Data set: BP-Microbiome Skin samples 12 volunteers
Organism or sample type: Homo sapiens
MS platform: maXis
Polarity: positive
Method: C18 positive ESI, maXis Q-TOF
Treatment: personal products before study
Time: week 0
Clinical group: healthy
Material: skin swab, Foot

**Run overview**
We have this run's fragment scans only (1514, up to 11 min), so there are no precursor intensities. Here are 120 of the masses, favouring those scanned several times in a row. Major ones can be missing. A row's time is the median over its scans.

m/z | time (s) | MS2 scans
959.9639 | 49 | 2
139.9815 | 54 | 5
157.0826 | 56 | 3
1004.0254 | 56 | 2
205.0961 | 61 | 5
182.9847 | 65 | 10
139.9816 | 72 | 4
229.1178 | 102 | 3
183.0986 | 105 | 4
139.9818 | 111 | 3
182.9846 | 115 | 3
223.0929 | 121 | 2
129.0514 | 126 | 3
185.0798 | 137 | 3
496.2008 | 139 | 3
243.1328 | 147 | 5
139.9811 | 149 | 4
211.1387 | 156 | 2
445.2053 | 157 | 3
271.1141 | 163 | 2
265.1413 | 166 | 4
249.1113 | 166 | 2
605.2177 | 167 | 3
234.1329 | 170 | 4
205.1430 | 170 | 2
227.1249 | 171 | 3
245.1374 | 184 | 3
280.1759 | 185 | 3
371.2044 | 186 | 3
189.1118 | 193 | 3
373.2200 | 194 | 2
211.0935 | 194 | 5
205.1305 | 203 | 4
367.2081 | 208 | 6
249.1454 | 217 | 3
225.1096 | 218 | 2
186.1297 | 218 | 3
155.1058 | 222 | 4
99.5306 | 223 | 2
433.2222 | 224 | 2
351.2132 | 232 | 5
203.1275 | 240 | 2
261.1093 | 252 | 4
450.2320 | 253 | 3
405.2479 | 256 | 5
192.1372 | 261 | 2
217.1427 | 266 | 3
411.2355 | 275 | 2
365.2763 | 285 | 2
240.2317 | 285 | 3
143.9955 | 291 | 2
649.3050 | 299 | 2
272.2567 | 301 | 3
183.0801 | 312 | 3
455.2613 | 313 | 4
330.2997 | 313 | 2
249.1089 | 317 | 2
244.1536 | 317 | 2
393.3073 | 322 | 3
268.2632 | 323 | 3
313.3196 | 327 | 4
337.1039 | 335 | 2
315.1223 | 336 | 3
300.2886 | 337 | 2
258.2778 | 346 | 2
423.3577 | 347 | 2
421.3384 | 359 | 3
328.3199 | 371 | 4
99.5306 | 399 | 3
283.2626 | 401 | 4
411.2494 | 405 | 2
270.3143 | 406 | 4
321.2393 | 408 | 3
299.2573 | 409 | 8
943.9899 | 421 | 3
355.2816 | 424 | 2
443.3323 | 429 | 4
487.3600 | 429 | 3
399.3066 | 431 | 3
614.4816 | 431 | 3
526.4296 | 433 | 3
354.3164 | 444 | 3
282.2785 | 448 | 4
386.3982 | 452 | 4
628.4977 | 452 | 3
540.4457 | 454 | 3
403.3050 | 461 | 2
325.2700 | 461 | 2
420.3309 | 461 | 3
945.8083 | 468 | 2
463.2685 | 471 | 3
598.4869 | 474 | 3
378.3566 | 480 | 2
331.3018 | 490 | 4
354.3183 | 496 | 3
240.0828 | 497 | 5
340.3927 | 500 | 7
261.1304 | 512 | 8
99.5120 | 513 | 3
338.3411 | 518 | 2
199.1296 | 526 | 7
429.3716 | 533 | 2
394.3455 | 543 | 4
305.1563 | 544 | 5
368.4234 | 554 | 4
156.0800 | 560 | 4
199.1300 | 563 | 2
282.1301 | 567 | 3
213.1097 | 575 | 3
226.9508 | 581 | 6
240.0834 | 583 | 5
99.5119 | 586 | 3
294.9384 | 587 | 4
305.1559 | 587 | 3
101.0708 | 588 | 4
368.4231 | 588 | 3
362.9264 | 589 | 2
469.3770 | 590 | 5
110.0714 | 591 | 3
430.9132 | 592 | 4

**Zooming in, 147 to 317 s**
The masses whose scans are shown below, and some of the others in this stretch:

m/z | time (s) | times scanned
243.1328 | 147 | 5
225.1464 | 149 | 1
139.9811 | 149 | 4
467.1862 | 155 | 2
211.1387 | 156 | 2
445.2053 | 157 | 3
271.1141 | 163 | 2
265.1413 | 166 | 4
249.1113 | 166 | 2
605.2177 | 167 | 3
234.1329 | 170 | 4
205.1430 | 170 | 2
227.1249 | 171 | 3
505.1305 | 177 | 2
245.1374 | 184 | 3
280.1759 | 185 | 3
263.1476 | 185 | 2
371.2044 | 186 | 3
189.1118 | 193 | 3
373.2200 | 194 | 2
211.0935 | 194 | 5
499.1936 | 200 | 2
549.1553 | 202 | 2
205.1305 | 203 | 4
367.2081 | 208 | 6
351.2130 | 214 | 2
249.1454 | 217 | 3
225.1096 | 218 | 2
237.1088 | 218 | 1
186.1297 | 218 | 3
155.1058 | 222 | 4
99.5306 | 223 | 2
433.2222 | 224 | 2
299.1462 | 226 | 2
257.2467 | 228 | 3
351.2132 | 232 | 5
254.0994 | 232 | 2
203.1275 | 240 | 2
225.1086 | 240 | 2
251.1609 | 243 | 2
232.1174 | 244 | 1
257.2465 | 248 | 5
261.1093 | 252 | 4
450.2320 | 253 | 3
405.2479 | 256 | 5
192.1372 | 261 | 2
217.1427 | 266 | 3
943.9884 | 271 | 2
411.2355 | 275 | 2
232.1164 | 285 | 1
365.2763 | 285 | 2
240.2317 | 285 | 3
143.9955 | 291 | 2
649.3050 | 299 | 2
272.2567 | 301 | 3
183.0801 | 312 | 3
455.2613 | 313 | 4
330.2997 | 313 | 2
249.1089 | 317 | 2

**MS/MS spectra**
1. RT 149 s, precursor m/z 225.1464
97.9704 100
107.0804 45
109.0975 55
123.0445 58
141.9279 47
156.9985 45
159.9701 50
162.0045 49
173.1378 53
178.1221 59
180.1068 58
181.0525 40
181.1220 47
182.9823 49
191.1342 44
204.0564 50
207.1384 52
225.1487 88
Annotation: No annotation.

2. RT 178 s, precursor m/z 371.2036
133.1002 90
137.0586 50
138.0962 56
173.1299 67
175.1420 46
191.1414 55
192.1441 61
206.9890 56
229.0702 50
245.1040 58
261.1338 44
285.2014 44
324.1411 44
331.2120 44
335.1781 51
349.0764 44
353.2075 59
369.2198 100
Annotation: Best ion formula, uncertain: C19H31O7+. A better scan would help confirm this. Some main peaks are unassigned, so the spectrum may be mixed.

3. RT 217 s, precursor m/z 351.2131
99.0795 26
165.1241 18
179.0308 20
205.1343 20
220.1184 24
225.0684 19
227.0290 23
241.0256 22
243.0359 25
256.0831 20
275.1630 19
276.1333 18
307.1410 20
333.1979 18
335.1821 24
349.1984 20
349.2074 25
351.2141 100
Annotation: Best ion formula, uncertain: C20H31O5+. A better scan would help confirm this. Some main peaks are unassigned, so the spectrum may be mixed.

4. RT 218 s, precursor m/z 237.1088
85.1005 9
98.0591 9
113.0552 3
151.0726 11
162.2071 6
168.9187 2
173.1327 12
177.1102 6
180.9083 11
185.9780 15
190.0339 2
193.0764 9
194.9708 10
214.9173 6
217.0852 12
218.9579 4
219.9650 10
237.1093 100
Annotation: Best ion formula, uncertain: C11H18NaO4+. This ion alone may not settle the call.

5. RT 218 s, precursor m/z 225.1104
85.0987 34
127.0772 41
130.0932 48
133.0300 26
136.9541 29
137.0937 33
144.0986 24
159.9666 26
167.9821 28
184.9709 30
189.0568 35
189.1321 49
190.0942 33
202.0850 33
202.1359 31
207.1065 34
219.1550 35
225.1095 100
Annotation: Best ion formula, uncertain: C10H18NaO4+. This ion alone may not settle the call. Some main peaks are unassigned, so the spectrum may be mixed.

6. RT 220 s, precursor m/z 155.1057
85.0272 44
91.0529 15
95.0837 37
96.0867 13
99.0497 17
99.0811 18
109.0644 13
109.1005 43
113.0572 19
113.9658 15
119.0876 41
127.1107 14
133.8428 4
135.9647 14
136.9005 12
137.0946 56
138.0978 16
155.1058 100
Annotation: Ion C9H15O2+, likely [M+H]+ of C9H14O2; structure open. A better scan would help confirm this. (p = 0.86).
Candidates for C9H14O2 [M+H]+, with the chance of each: 5-pent-1-enyloxolan-2-one, CCCC=CC1CCC(=O)O1: 0.13 | 5-(3-methylbut-1-enyl)oxolan-2-one, CC(C)C=CC1CCC(=O)O1: 0.04 | something else: 0.83
Fragment ions: 155.1058: C9H15O2+ (precursor) | 137.0946: C9H13O+ (loss of H2O) | 127.1107: C8H15O+ (loss of CO) | 109.1005: C8H13+ (loss of CH2O2) | 109.0644: C7H9O+ (loss of C2H6O) | 99.0811: C6H11O+ (loss of C3H4O) | 91.0529: C7H7+ | 85.0272: C4H5O2+ (loss of C5H10)

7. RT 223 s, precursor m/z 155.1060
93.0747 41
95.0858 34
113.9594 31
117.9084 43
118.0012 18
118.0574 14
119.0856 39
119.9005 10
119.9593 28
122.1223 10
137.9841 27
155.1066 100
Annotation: Composition C9H15O2+; not identified further. A better scan would help confirm this.

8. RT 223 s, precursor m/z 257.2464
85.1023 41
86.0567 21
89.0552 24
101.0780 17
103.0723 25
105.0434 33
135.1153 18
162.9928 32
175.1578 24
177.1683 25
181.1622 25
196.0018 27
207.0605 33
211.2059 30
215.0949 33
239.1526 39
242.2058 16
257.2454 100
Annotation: Best ion formula, uncertain: C16H33O2+. A better scan would help confirm this. Some main peaks are unassigned, so the spectrum may be mixed.

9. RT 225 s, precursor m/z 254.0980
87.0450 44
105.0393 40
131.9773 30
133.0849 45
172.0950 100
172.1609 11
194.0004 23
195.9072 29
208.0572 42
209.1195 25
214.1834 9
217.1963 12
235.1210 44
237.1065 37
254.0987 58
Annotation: Neutral losses: C2H6O to 208.0572. Low-mass fragments fit 87.0450 C4H7O2+.

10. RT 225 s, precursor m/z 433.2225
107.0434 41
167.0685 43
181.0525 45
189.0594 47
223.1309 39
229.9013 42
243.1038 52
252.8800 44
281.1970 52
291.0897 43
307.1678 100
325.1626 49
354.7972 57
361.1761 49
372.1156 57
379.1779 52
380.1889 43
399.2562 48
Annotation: Best ion formula, uncertain: C24H33O7+. A better scan would help confirm this. Some main peaks are unassigned, so the spectrum may be mixed.

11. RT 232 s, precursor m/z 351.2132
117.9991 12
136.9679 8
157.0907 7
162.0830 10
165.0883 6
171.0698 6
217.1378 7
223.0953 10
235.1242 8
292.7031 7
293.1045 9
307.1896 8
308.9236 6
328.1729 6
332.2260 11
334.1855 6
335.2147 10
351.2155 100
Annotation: Best ion formula, uncertain: C20H31O5+. A better scan would help confirm this.

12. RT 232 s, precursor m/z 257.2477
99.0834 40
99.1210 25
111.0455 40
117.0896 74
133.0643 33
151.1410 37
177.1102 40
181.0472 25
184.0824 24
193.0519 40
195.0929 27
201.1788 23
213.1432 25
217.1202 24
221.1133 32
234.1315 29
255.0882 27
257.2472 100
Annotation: Best ion formula, uncertain: C16H33O2+. Some main peaks are unassigned, so the spectrum may be mixed.

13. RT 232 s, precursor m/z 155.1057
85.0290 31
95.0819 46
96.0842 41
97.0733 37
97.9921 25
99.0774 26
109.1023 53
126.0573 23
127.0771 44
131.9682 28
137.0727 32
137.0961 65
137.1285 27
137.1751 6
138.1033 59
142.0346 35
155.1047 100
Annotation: Ranked ion formulas (unconfirmed): C9H15O2+, score 0.75. If C9H15O2+: fragment formulas: 137.0961 C9H13O+, 109.1023 C8H13+, 85.0290 C4H5O2+.

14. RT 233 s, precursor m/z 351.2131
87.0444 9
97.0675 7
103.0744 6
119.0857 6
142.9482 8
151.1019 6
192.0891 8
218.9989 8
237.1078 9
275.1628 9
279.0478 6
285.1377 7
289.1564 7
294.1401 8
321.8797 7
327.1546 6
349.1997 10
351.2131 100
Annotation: Best ion formula, uncertain: C20H31O5+. A better scan would help confirm this.

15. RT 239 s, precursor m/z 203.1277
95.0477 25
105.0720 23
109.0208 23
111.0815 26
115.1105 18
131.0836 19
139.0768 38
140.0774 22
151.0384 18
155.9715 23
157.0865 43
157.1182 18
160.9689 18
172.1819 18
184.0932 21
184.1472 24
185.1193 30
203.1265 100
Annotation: Best ion formula, uncertain: C10H19O4+. Some main peaks are unassigned, so the spectrum may be mixed.

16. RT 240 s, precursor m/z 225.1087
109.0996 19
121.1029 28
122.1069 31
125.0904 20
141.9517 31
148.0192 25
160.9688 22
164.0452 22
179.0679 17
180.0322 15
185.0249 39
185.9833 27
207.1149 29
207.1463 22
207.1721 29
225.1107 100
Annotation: Best ion formula, uncertain: C10H18NaO4+. This ion alone may not settle the call. Some main peaks are unassigned, so the spectrum may be mixed.

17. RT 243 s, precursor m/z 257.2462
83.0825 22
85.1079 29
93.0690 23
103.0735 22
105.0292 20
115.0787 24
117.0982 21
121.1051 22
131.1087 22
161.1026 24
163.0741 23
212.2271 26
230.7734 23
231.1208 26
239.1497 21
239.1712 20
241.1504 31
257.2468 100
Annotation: Best ion formula, uncertain: C16H33O2+. A better scan would help confirm this. Some main peaks are unassigned, so the spectrum may be mixed.

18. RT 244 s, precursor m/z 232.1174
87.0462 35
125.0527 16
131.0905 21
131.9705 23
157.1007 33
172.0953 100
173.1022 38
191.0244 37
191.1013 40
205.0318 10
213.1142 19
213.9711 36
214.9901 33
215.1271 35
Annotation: Best ion formula, uncertain: C10H18NO5+. The call may need more than this one scan. Some main peaks are unassigned, so the spectrum may be mixed.

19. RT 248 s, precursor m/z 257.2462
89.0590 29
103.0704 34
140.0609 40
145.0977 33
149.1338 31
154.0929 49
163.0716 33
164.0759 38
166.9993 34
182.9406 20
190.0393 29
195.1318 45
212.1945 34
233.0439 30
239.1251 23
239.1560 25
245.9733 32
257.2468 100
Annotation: Best ion formula, uncertain: C16H33O2+. A better scan would help confirm this. Some main peaks are unassigned, so the spectrum may be mixed.

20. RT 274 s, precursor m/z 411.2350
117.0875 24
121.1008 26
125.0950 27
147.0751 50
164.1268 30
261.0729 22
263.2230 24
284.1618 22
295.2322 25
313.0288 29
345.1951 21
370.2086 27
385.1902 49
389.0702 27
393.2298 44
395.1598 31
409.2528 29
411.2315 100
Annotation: Low-mass fragments fit 164.1268 C7H18NO3+, 147.0751 C5H11N2O3+.

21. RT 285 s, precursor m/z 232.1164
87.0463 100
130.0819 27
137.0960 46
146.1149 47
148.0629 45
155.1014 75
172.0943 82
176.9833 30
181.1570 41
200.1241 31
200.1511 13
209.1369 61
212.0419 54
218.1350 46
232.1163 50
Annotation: Best ion formula, uncertain: C10H18NO5+. The call may need more than this one scan. Some main peaks are unassigned, so the spectrum may be mixed.

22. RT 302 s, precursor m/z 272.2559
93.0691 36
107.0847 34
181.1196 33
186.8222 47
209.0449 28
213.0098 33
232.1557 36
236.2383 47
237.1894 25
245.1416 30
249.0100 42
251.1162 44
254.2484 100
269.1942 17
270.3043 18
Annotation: Composition C16H34NO2+; not identified further. A better scan would help confirm this.

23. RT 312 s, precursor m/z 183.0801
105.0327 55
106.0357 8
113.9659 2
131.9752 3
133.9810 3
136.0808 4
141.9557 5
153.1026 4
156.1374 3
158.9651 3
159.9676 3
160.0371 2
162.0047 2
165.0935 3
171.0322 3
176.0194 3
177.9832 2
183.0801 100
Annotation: [M+H]+ of C13H10O, probably Benzophenone, O=C(c1ccccc1)c1ccccc1. (p = 0.87). Likely class: Benzene and substituted derivatives. A better scan would help confirm this.
Candidates for C13H10O [M+H]+, with the chance of each: Benzophenone, O=C(c1ccccc1)c1ccccc1: 0.87 | something else: 0.13
Fragment ions: 183.0801: C13H11O+ (precursor) | 105.0327: C7H5O+ benzoyl

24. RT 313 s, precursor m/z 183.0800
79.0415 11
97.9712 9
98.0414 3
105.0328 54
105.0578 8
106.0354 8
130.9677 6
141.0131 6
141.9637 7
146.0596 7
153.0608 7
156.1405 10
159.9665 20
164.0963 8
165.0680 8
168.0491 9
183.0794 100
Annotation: Best ion formula, uncertain: C13H11O+.

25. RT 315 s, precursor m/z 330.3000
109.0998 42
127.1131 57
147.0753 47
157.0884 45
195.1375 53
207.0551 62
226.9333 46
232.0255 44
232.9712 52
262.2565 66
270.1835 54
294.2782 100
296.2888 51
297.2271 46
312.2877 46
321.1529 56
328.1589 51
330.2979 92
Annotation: Best ion formula, uncertain: C19H40NO3+. Some main peaks are unassigned, so the spectrum may be mixed.

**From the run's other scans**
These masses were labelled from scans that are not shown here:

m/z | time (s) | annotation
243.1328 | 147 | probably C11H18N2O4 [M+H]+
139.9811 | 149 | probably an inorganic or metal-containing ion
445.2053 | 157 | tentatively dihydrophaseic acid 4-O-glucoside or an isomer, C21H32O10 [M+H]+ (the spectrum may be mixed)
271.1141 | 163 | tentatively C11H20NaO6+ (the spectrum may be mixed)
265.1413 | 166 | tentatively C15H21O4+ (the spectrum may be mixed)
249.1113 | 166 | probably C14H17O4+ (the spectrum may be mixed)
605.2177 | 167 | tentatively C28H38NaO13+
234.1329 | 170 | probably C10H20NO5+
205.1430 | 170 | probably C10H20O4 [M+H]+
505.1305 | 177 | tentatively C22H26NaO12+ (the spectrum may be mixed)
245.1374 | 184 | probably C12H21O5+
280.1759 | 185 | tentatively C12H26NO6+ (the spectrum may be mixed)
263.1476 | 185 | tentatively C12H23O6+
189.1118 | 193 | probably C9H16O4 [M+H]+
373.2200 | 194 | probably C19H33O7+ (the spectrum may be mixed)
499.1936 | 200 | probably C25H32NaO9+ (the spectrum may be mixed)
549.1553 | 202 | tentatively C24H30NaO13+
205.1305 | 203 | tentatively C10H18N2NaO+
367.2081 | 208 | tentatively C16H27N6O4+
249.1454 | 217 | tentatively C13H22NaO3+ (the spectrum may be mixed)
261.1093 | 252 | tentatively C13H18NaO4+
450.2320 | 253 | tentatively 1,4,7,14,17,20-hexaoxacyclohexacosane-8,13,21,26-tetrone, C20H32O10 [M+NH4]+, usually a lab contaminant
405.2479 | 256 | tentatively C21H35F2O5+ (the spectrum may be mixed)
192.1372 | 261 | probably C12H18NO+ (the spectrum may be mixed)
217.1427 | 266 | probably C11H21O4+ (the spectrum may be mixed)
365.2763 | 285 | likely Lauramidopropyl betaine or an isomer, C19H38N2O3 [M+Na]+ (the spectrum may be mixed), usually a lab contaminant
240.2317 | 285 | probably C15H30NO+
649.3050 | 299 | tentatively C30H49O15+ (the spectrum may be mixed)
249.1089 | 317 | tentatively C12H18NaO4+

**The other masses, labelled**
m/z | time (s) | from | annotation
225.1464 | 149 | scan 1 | unknown
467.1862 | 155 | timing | probably [M+Na]+ of the molecule that gives 445.2053 (tentatively dihydrophaseic acid 4-O-glucoside or an isomer)
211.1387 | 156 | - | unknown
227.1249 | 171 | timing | probably [M+Na]+ of the molecule that gives 205.1430 (C10H20O4)
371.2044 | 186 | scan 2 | tentatively C19H31O7+ (the spectrum may be mixed)
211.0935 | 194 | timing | probably [M+Na]+ of the molecule that gives 189.1118 (C9H16O4)
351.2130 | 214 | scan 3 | tentatively C20H31O5+ (the spectrum may be mixed)
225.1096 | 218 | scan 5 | tentatively C10H18NaO4+ (the spectrum may be mixed)
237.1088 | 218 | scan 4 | tentatively C11H18NaO4+
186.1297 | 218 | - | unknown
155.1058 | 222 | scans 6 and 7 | probably C9H14O2 [M+H]+
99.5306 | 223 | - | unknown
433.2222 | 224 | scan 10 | tentatively C24H33O7+ (the spectrum may be mixed)
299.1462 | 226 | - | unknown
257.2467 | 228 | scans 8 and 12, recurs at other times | tentatively C16H33O2+ (the spectrum may be mixed) (perhaps background, or a peak's tail)
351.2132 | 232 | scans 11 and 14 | tentatively C20H31O5+
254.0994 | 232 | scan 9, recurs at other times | unknown (perhaps background, or a peak's tail)
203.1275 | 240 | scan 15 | tentatively C10H19O4+ (the spectrum may be mixed)
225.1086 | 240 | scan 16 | tentatively C10H18NaO4+ (the spectrum may be mixed)
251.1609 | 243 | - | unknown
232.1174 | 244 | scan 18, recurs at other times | tentatively C10H18NO5+ (the spectrum may be mixed) (perhaps background, or a peak's tail)
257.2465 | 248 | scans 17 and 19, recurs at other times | tentatively C16H33O2+ (the spectrum may be mixed) (perhaps background, or a peak's tail)
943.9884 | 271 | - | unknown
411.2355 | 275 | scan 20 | unknown
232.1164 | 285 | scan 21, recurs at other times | tentatively C10H18NO5+ (the spectrum may be mixed) (perhaps background, or a peak's tail)
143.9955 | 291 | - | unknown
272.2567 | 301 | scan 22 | probably C16H34NO2+
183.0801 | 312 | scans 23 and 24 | likely Benzophenone, C13H10O [M+H]+, usually a lab contaminant
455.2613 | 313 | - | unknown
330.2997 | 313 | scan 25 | tentatively C19H40NO3+ (the spectrum may be mixed)

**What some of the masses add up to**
- At 157 s, 2 masses probably come from one molecule, tentatively dihydrophaseic acid 4-O-glucoside or an isomer (C21H32O10): 445.2053 [M+H]+ and 467.1862 [M+Na]+.
- At 170 s, 2 masses probably come from one molecule, C10H20O4: 205.1430 [M+H]+ and 227.1249 [M+Na]+.
- At 193 s, 2 masses probably come from one molecule, C9H16O4: 189.1118 [M+H]+ and 211.0935 [M+Na]+.